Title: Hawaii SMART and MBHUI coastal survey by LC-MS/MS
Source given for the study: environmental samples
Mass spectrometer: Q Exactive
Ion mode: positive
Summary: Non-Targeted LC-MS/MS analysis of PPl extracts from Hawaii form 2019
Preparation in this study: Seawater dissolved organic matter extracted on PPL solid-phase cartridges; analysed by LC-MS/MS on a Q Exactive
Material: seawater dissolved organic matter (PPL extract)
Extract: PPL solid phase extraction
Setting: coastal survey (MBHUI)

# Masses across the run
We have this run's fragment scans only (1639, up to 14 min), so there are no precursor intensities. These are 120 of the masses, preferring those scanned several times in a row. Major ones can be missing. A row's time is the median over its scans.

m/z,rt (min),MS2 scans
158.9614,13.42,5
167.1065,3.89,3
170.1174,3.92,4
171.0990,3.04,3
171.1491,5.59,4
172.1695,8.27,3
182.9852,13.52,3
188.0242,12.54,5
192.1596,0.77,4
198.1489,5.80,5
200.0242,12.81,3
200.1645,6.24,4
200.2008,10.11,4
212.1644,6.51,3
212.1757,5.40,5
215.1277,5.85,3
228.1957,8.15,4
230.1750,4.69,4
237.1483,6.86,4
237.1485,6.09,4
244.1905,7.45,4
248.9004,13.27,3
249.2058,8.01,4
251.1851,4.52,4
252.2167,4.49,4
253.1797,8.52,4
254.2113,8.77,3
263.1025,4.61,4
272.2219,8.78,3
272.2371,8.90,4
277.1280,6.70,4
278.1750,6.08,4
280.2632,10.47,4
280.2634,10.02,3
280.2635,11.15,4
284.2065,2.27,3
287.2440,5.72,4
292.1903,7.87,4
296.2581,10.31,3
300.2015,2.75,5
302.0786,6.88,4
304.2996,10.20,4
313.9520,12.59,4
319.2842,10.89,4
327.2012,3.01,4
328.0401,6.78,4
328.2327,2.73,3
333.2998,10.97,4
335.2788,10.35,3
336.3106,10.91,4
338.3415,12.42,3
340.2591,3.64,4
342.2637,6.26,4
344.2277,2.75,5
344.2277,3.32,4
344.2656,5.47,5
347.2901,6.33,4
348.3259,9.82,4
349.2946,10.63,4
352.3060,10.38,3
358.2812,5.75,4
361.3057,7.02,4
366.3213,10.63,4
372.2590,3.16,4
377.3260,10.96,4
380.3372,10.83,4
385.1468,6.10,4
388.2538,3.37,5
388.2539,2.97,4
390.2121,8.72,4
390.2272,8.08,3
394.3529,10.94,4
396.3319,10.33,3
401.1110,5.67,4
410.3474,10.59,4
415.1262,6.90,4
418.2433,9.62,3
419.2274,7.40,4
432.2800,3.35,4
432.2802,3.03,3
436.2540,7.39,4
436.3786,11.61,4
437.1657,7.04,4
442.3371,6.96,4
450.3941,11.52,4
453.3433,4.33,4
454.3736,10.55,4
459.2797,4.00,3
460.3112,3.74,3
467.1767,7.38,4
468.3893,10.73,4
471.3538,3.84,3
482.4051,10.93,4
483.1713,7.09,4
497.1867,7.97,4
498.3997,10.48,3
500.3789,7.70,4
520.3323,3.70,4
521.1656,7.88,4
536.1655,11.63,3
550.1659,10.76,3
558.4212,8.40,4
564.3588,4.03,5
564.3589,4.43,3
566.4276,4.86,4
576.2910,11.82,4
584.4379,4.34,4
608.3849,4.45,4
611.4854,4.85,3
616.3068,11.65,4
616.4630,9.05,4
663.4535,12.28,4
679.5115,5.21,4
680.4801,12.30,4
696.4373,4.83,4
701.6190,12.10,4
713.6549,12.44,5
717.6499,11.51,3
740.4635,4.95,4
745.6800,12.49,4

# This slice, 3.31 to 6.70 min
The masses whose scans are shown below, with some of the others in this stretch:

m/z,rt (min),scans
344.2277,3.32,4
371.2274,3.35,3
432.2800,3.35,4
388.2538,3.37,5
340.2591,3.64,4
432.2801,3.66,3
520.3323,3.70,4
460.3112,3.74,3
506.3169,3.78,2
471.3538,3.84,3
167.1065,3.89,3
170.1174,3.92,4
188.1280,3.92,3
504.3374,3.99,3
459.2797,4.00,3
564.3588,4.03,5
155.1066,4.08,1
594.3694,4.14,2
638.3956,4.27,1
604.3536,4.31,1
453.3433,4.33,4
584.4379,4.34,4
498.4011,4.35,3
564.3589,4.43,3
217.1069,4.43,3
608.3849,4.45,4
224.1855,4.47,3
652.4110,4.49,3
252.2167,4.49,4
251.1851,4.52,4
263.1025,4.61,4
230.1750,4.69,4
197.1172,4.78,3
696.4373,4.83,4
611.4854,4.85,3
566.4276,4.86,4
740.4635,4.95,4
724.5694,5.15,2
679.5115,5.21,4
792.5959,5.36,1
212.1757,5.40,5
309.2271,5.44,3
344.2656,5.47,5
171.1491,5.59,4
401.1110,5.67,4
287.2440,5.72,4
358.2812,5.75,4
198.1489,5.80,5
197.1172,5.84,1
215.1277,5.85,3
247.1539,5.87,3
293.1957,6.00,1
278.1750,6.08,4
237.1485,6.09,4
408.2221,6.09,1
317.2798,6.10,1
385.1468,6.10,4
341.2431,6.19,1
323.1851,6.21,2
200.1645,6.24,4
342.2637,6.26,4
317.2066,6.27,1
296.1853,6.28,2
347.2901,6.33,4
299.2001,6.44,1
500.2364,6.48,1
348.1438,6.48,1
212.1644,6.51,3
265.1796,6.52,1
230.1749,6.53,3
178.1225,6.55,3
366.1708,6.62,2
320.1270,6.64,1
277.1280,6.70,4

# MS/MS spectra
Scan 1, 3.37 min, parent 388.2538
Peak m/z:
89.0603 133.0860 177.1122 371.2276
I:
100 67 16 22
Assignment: [M+NH4]+ of C16H34O9: Octaethylene glycol, OCCOCCOCCOCCOCCOCCOCCOCCO. (p = 0.91). Likely class: Organooxygen compounds.
Possible structures for C16H34O9 [M+NH4]+ (probability):
Octaethylene glycol, OCCOCCOCCOCCOCCOCCOCCOCCO, p=0.91
something else, p=0.09
Assigned peaks:
371.2276 = C16H35O9+
177.1122 = C8H17O4+ (piece *CCOCCOCCOCCO)
133.0860 = C6H13O3+ (piece *CCOCCOCCO)
89.0603 = C4H9O2+ (piece *CCOCCO)

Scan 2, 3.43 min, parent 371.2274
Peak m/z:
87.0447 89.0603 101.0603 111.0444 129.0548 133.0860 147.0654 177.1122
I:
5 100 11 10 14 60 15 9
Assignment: Elutes with scan 1, and together they fit one molecule, C16H34O9, as [M+NH4]+ there and [M+H]+ here. So this ion is probably C16H35O9+.
Assigned peaks:
177.1122 = C8H17O4+
147.0654 = C6H11O4+
133.0860 = C6H13O3+
129.0548 = C6H9O3+
111.0444 = C6H7O2+
101.0603 = C5H9O2+
89.0603 = C4H9O2+
87.0447 = C4H7O2+

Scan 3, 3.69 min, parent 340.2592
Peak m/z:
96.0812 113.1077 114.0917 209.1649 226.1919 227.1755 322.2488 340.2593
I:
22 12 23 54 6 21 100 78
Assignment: The ion is C18H34N3O3+. (p = 0.99).
Assigned peaks:
340.2593 = C18H34N3O3+ precursor
322.2488 = C18H32N3O2+
227.1755 = C12H23N2O2+
226.1919 = C12H24N3O+
209.1649 = C12H21N2O+
114.0917 = C6H12NO+
113.1077 = C6H13N2+
96.0812 = C6H10N+

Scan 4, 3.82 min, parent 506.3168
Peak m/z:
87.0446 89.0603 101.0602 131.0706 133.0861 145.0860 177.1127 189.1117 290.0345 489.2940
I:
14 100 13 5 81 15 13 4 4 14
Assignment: Likely formula C21H44O12 ([M+NH4]+, ion C21H48NO12+). (p = 0.99).
Possible structures for C21H44O12 [M+NH4]+ (probability):
OCCOCCOCCOCCOCCOCC(O)COCCOCCOCCOCCO (in silico), p=0.06
OCCOCCOCCOCCOCCOCCOCC(O)COCCOCCOCCO (in silico), p=0.06
something else, p=0.88
Assigned peaks:
189.1117 = C9H17O4+
177.1127 = C8H17O4+
145.0860 = C7H13O3+
133.0861 = C6H13O3+
131.0706 = C6H11O3+
101.0602 = C5H9O2+
89.0603 = C4H9O2+
87.0446 = C4H7O2+

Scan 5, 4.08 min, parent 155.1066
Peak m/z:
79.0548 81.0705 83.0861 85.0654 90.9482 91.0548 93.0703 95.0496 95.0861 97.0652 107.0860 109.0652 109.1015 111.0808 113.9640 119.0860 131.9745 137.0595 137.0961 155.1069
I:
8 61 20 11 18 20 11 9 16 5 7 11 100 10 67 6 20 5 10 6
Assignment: Likely formula C9H14O2 ([M+H]+, ion C9H15O2+). (p = 0.90).
Possible structures for C9H14O2 [M+H]+ (probability):
3-ethyl-2-ethylidenepentanedial, CC=C(C=O)C(CC)CC=O, p=0.05
5,5-dimethyl-3-methylideneoxepan-2-one, C=C1CC(C)(C)CCOC1=O, p=0.03
3-methylidene-4-propan-2-yloxan-2-one, C=C1C(=O)OCCC1C(C)C, p=0.03
something else, p=0.89
Assigned peaks:
155.1069 = C9H15O2+ precursor
137.0961 = C9H13O+
119.0860 = C9H11+
111.0808 = C7H11O+
109.1015 = C8H13+
109.0652 = C7H9O+
107.0860 = C8H11+
97.0652 = C6H9O+
95.0861 = C7H11+
95.0496 = C6H7O+
93.0703 = C7H9+
91.0548 = C7H7+
85.0654 = C5H9O+
83.0861 = C6H11+
81.0705 = C6H9+
79.0548 = C6H7+

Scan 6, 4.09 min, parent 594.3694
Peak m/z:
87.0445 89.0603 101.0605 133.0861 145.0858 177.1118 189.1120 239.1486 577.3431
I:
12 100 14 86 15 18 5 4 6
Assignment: Likely formula C25H52O14 ([M+NH4]+, ion C25H56NO14+). (p = 0.97).
Possible structures for C25H52O14 [M+NH4]+ (probability):
OCCOCCOCCOCCOCCOCCOCC(O)COCCOCCOCCOCCOCCO (in silico), p=0.07
OCCOCCOCCOCCOCCOCCOCCOCCOCCOCCOCCOCC(O)CO (in silico), p=0.05
COC(O)COCCOCCOCCOCCOCCOCCOCCOCCOCCOCCOCCO, p=0.04
OCCOCCOCCOCCOCCOCCOCCOCC(O)COCCOCCOCCOCCO (in silico), p=0.03
something else, p=0.81
Assigned peaks:
577.3431 = C25H53O14+
239.1486 = C10H23O6+
189.1120 = C9H17O4+
177.1118 = C8H17O4+
145.0858 = C7H13O3+
133.0861 = C6H13O3+
101.0605 = C5H9O2+
89.0603 = C4H9O2+
87.0445 = C4H7O2+

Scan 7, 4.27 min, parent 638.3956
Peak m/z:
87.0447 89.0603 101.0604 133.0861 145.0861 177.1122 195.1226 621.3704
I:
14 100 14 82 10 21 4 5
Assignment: Likely formula C27H56O15 ([M+NH4]+, ion C27H60NO15+). (p = 0.95).
Possible structures for C27H56O15 [M+NH4]+ (probability):
OCCOCCOCCOCCOCCOCCOCCOCCOCCOCCOCCOCOCCOCCO, p=0.11
OCCOCCOCCOCCOCCOCCOCC(O)COCCOCCOCCOCCOCCOCCO (in silico), p=0.10
something else, p=0.79
Assigned peaks:
621.3704 = C27H57O15+
195.1226 = C8H19O5+
177.1122 = C8H17O4+
145.0861 = C7H13O3+
133.0861 = C6H13O3+
101.0604 = C5H9O2+
89.0603 = C4H9O2+
87.0447 = C4H7O2+

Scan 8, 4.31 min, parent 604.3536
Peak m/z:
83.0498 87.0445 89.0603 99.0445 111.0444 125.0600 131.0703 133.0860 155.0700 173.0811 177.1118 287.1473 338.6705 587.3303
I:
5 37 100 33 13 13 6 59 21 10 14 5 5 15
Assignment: Likely formula C26H50O14 ([M+NH4]+, ion C26H54NO14+). (p = 0.95).
Assigned peaks:
587.3303 = C26H51O14+
177.1118 = C8H17O4+
173.0811 = C8H13O4+
155.0700 = C8H11O3+
133.0860 = C6H13O3+
131.0703 = C6H11O3+
125.0600 = C7H9O2+
111.0444 = C6H7O2+
99.0445 = C5H7O2+
89.0603 = C4H9O2+
87.0445 = C4H7O2+
83.0498 = C5H7O+

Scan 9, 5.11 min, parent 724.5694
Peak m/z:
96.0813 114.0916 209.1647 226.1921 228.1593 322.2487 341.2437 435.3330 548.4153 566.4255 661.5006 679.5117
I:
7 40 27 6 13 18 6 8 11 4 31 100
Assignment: Precursor loses C2H7N to 679.5117. By mass alone: 114.0916 C6H12NO+, 96.0813 C6H10N+.

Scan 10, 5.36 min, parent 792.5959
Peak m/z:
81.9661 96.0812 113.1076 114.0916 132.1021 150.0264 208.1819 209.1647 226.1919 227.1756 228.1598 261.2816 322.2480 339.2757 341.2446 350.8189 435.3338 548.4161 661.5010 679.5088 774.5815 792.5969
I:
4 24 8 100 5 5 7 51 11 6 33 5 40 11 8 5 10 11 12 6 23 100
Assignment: By mass alone: 114.0916 C6H12NO+, 113.1076 C6H13N2+, 96.0812 C6H10N+.

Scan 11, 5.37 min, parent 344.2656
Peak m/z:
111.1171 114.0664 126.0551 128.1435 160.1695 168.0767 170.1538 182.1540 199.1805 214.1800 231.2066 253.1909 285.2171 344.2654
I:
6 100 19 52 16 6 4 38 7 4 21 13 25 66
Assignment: Ion C16H34N5O3+; neutral C16H33N5O3, RDBE 3; structure open.
Assigned peaks:
344.2654 = C16H34N5O3+ precursor
285.2171 = C15H29N2O3+
253.1909 = C14H25N2O2+
231.2066 = C12H27N2O2+
214.1800 = C12H24NO2+
199.1805 = C11H23N2O+
182.1540 = C11H20NO+
170.1538 = C10H20NO+
168.0767 = C7H10N3O2+
160.1695 = C9H22NO+
128.1435 = C8H18N+
126.0551 = C6H8NO2+
114.0664 = C4H8N3O+
111.1171 = C8H15+

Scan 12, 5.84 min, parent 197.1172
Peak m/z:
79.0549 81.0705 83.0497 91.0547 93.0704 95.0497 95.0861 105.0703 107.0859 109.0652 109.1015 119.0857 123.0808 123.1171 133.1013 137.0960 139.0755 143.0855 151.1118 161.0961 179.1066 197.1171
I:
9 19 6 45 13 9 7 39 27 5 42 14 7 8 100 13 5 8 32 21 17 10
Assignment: The ion is C11H17O3+. (p = 1.00).
Possible structures for C11H16O3 [M+H]+ (probability):
Loliolide, CC1(C)CC(O)CC2(C)OC(=O)C=C12, p=0.27
1-oxacyclododec-9-ene-2,12-dione, O=C1CC=CCCCCCCC(=O)O1, p=0.04
something else, p=0.69
Assigned peaks:
197.1171 = C11H17O3+ precursor
179.1066 = C11H15O2+
161.0961 = C11H13O+
151.1118 = C10H15O+
143.0855 = C11H11+
139.0755 = C8H11O2+
137.0960 = C9H13O+
133.1013 = C10H13+
123.1171 = C9H15+
123.0808 = C8H11O+
119.0857 = C9H11+
109.1015 = C8H13+
109.0652 = C7H9O+
107.0859 = C8H11+
105.0703 = C8H9+
95.0861 = C7H11+
95.0497 = C6H7O+
93.0704 = C7H9+
91.0547 = C7H7+
83.0497 = C5H7O+
81.0705 = C6H9+
79.0549 = C6H7+

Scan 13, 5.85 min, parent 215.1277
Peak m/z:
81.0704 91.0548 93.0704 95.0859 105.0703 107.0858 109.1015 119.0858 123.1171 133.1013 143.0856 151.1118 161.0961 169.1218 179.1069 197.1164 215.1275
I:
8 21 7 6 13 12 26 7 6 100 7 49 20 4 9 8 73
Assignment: Tentatively the lipid FA 11:2;O2 (C11H18O4, [M+H]+). (p = 0.61).
Assigned peaks:
215.1275 = C11H19O4+ precursor
179.1069 = C11H15O2+
169.1218 = C10H17O2+
161.0961 = C11H13O+
151.1118 = C10H15O+
143.0856 = C11H11+
133.1013 = C10H13+
123.1171 = C9H15+
119.0858 = C9H11+
109.1015 = C8H13+
107.0858 = C8H11+
105.0703 = C8H9+
95.0859 = C7H11+
93.0704 = C7H9+
91.0548 = C7H7+
81.0704 = C6H9+

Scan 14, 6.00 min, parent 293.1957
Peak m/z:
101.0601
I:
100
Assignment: Likely formula C14H28O6 ([M+H]+, ion C14H29O6+). (p = 0.97).
Possible structures for C14H28O6 [M+H]+ (probability):
CCC(=O)OCCOCCOCCOCCOC(C)C (in silico), p=0.05
CC(=O)OCC(C)OCC(C)OCC(C)OCC(C)O (in silico), p=0.04
CC(=O)OC(C)COC(C)COC(C)COC(C)CO (in silico), p=0.03
something else, p=0.88
Assigned peaks:
101.0601 = C5H9O2+

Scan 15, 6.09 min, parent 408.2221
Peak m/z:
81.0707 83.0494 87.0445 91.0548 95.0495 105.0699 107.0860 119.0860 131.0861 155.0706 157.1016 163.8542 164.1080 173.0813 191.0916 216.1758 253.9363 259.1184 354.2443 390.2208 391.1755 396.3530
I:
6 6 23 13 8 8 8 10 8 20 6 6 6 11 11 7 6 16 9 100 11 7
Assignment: By mass alone: 173.0813 C8H13O4+, 164.1080 C10H14NO+, 157.1016 C12H13+, 155.0706 C8H11O3+, 131.0861 C10H11+, 119.0860 C9H11+, 107.0860 C8H11+, 105.0699 C8H9+, 95.0495 C6H7O+, 91.0548 C7H7+, 87.0445 C4H7O2+, 83.0494 C5H7O+.

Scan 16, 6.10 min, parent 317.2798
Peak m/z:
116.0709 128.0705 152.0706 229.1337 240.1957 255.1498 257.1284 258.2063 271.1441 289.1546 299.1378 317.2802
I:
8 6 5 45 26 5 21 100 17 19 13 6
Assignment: Precursor loses C3H9N to 258.2063. By mass alone: 116.0709 C5H10NO2+.

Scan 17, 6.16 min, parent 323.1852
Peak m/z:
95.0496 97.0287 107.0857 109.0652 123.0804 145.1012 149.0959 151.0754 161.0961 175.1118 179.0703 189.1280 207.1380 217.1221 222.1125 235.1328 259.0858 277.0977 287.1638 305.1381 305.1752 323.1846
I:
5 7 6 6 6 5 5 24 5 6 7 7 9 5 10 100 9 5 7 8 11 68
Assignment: The ion is C18H27O5+. (p = 1.00).
Assigned peaks:
323.1846 = C18H27O5+ precursor
305.1752 = C18H25O4+
287.1638 = C18H23O3+
235.1328 = C14H19O3+
217.1221 = C14H17O2+
207.1380 = C13H19O2+
189.1280 = C13H17O+
179.0703 = C10H11O3+
175.1118 = C12H15O+
161.0961 = C11H13O+
151.0754 = C9H11O2+
149.0959 = C10H13O+
145.1012 = C11H13+
123.0804 = C8H11O+
109.0652 = C7H9O+
107.0857 = C8H11+
97.0287 = C5H5O2+
95.0496 = C6H7O+

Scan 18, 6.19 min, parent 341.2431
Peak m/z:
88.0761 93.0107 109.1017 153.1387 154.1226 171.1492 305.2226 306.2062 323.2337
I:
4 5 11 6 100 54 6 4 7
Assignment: Likely formula C18H32N2O4 ([M+H]+, ion C18H33N2O4+). (p = 0.85).
Assigned peaks:
323.2337 = C18H31N2O3+
306.2062 = C18H28NO3+
305.2226 = C18H29N2O2+
171.1492 = C9H19N2O+
154.1226 = C9H16NO+
153.1387 = C9H17N2+
109.1017 = C8H13+
88.0761 = C4H10NO+

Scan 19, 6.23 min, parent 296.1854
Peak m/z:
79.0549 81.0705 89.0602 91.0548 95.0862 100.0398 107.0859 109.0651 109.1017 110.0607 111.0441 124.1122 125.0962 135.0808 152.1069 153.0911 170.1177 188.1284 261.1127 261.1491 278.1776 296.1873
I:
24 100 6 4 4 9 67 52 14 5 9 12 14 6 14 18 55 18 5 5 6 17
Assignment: The ion is C16H26NO4+. (p = 1.00).
Assigned peaks:
296.1873 = C16H26NO4+ precursor
261.1491 = C16H21O3+
188.1284 = C9H18NO3+
170.1177 = C9H16NO2+
153.0911 = C9H13O2+
152.1069 = C9H14NO+
135.0808 = C9H11O+
125.0962 = C8H13O+
124.1122 = C8H14N+
111.0441 = C6H7O2+
110.0607 = C6H8NO+
109.1017 = C8H13+
109.0651 = C7H9O+
107.0859 = C8H11+
100.0398 = C4H6NO2+
95.0862 = C7H11+
91.0548 = C7H7+
81.0705 = C6H9+
79.0549 = C6H7+

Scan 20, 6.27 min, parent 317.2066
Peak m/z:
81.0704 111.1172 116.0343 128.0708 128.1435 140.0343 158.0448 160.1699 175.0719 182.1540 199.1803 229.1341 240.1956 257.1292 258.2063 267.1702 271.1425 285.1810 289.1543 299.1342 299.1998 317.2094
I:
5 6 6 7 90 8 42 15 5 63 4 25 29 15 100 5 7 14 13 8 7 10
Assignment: Likely formula C15H28N2O5 ([M+H]+, ion C15H29N2O5+). (p = 0.72). Likely class: Carboxylic acids and derivatives.
Assigned peaks:
317.2094 = C15H29N2O5+ precursor
285.1810 = C14H25N2O4+
267.1702 = C14H23N2O3+
258.2063 = C14H28NO3+
240.1956 = C14H26NO2+
229.1341 = C14H17N2O+
199.1803 = C11H23N2O+
182.1540 = C11H20NO+
175.0719 = C6H11N2O4+
160.1699 = C9H22NO+
158.0448 = C6H8NO4+
140.0343 = C6H6NO3+
128.1435 = C8H18N+
128.0708 = C6H10NO2+
116.0343 = C4H6NO3+
111.1172 = C8H15+
81.0704 = C6H9+

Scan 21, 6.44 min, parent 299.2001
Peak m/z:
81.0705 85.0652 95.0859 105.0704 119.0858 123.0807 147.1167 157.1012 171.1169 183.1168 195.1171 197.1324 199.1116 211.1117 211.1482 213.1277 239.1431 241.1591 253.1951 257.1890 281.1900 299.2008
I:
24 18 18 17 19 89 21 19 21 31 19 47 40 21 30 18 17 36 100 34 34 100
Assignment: The ion is C20H27O2+. (p = 1.00).
Assigned peaks:
299.2008 = C20H27O2+ precursor
281.1900 = C20H25O+
253.1951 = C19H25+
241.1591 = C17H21O+
239.1431 = C17H19O+
213.1277 = C15H17O+
211.1482 = C16H19+
211.1117 = C15H15O+
199.1116 = C14H15O+
197.1324 = C15H17+
195.1171 = C15H15+
183.1168 = C14H15+
171.1169 = C13H15+
157.1012 = C12H13+
147.1167 = C11H15+
123.0807 = C8H11O+
119.0858 = C9H11+
105.0704 = C8H9+
95.0859 = C7H11+
85.0652 = C5H9O+
81.0705 = C6H9+

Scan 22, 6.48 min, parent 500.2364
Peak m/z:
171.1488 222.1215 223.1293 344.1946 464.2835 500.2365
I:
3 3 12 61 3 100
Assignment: Candidate ion formulas, none certain: C24H35N3NaO7+, score 0.09.

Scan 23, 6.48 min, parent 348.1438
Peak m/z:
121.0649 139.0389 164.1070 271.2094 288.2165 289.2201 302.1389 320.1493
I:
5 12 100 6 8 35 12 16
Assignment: The ion is C18H22NO6+. (p = 0.94).
Assigned peaks:
320.1493 = C17H22NO5+
302.1389 = C17H20NO4+
164.1070 = C10H14NO+
139.0389 = C7H7O3+
121.0649 = C8H9O+

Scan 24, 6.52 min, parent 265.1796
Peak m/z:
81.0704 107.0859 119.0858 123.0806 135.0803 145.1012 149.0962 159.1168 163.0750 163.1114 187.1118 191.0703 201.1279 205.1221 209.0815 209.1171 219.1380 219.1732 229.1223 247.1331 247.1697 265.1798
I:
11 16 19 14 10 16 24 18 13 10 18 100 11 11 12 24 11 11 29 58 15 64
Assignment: The ion is C16H25O3+. (p = 0.99).
Assigned peaks:
265.1798 = C16H25O3+ precursor
247.1697 = C16H23O2+
219.1380 = C14H19O2+
209.1171 = C12H17O3+
205.1221 = C13H17O2+
201.1279 = C14H17O+
187.1118 = C13H15O+
163.1114 = C11H15O+
163.0750 = C10H11O2+
159.1168 = C12H15+
149.0962 = C10H13O+
145.1012 = C11H13+
135.0803 = C9H11O+
123.0806 = C8H11O+
119.0858 = C9H11+
107.0859 = C8H11+
81.0704 = C6H9+

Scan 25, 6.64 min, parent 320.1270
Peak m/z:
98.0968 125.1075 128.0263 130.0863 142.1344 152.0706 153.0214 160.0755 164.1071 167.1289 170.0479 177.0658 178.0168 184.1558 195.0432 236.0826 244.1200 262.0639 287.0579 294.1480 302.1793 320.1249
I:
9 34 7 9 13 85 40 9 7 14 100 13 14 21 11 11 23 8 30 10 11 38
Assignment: Candidate ion formulas, none certain: C15H19ClN5O+, score 0.16; C12H22N3O5S+, score 0.14. By mass alone: 167.1289 C8H15N4+, 164.1071 C10H14NO+, 152.0706 C8H10NO2+, 142.1344 C7H16N3+, 130.0863 C6H12NO2+, 125.1075 C7H13N2+, 98.0968 C6H12N+.

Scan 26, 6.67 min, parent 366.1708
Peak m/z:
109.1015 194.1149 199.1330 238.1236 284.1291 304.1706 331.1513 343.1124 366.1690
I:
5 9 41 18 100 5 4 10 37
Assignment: Likely formula C17H29NO4S ([M+Na]+, ion C17H29NNaO4S+). Another ion of the same compound would help confirm this. (p = 0.81).
Assigned peaks:
366.1690 = C17H29NNaO4S+ precursor
304.1706 = C16H27NNaOS+
284.1291 = C12H23NNaO3S+
238.1236 = C11H21NNaOS+
199.1330 = C11H19O3+
194.1149 = C9H17NNaO2+
109.1015 = C8H13+

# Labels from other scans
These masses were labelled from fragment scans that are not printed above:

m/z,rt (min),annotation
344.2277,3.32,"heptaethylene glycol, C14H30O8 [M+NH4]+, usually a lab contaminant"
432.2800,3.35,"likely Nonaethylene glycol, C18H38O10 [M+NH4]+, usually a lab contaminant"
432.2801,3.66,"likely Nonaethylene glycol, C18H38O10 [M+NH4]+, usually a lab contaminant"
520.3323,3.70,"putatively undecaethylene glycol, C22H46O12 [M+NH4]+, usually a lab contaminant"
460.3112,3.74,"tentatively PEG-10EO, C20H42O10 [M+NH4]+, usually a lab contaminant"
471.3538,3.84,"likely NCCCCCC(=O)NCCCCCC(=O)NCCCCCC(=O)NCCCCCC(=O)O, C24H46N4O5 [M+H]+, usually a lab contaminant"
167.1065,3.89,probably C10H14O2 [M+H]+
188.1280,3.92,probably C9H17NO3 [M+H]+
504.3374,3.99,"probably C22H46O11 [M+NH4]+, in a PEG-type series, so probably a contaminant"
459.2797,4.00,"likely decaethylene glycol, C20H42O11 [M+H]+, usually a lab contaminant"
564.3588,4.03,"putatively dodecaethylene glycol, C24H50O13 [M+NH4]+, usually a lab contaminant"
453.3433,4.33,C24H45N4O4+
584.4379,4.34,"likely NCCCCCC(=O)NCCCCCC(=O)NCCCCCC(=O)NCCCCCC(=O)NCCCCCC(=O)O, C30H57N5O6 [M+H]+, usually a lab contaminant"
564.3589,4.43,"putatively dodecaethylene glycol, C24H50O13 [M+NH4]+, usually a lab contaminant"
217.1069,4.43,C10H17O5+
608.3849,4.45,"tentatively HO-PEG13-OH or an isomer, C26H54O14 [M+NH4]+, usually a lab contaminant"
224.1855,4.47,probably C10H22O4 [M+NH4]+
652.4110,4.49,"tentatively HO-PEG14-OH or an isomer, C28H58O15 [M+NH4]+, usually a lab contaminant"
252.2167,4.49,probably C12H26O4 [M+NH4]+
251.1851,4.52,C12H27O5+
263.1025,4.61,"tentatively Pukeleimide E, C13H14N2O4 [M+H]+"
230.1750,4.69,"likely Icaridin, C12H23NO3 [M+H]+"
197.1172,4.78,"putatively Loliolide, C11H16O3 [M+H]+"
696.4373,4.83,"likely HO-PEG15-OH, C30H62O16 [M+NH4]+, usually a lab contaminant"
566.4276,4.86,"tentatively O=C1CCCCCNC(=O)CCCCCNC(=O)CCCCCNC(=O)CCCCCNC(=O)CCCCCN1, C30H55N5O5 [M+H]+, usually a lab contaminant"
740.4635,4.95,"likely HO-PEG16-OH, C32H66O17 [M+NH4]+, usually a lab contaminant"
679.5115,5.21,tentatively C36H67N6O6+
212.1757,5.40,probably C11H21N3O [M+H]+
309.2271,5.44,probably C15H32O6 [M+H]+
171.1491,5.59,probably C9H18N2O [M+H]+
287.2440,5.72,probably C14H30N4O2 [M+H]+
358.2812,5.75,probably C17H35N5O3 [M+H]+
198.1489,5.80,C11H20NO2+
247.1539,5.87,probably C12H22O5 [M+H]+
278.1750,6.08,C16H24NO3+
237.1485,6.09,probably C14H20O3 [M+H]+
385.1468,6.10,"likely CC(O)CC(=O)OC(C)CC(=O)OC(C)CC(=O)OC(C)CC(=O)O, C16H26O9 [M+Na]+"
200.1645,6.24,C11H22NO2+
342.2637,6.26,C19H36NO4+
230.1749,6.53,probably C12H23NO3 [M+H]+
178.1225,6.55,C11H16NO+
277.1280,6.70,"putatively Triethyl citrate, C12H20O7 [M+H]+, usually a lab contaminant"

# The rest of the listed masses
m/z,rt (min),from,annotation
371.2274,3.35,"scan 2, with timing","probably [M+H]+ of the molecule that gives 388.2538 (Octaethylene glycol), usually a lab contaminant"
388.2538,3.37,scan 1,"Octaethylene glycol, C16H34O9 [M+NH4]+, usually a lab contaminant"
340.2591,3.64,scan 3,C18H34N3O3+
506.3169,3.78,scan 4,probably C21H44O12 [M+NH4]+
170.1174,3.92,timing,probably [M+H-H2O]+ of the molecule that gives 188.1280 (C9H17NO3)
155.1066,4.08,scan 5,probably C9H14O2 [M+H]+
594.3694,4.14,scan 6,probably C25H52O14 [M+NH4]+
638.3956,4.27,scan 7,probably C27H56O15 [M+NH4]+
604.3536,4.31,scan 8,probably C26H50O14 [M+NH4]+
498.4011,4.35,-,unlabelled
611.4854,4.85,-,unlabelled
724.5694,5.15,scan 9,unlabelled
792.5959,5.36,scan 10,unlabelled
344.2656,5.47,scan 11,C16H34N5O3+
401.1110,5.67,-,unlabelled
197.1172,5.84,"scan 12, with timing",probably [M+H-H2O]+ of the molecule that gives 215.1277 (tentatively FA 11:2;O2)
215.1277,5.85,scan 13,"tentatively FA 11:2;O2, C11H18O4 [M+H]+"
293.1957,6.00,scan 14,probably C14H28O6 [M+H]+
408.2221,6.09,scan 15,unlabelled
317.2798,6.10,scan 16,unlabelled
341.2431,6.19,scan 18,probably C18H32N2O4 [M+H]+
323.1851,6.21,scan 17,C18H27O5+
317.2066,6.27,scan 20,probably C15H28N2O5 [M+H]+
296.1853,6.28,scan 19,C16H26NO4+
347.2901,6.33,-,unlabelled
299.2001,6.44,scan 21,C20H27O2+
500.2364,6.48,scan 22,unlabelled
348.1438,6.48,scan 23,C18H22NO6+
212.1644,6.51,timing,probably [M+H-H2O]+ of the molecule that gives 230.1749 (C12H23NO3)
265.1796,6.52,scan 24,C16H25O3+
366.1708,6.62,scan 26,probably C17H29NO4S [M+Na]+
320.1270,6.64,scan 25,unlabelled

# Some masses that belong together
- At 3.37 min, 2 masses probably come from one molecule, Octaethylene glycol (C16H34O9), usually a lab contaminant: 388.2538 [M+NH4]+ and 371.2274 [M+H]+.
- At 3.92 min, 2 masses probably come from one molecule, C9H17NO3: 188.1280 [M+H]+ and 170.1174 [M+H-H2O]+.
- At 5.85 min, 2 masses probably come from one molecule, tentatively FA 11:2;O2 (C11H18O4): 215.1277 [M+H]+ and 197.1172 [M+H-H2O]+.
- At 6.53 min, 2 masses probably come from one molecule, C12H23NO3: 230.1749 [M+H]+ and 212.1644 [M+H-H2O]+.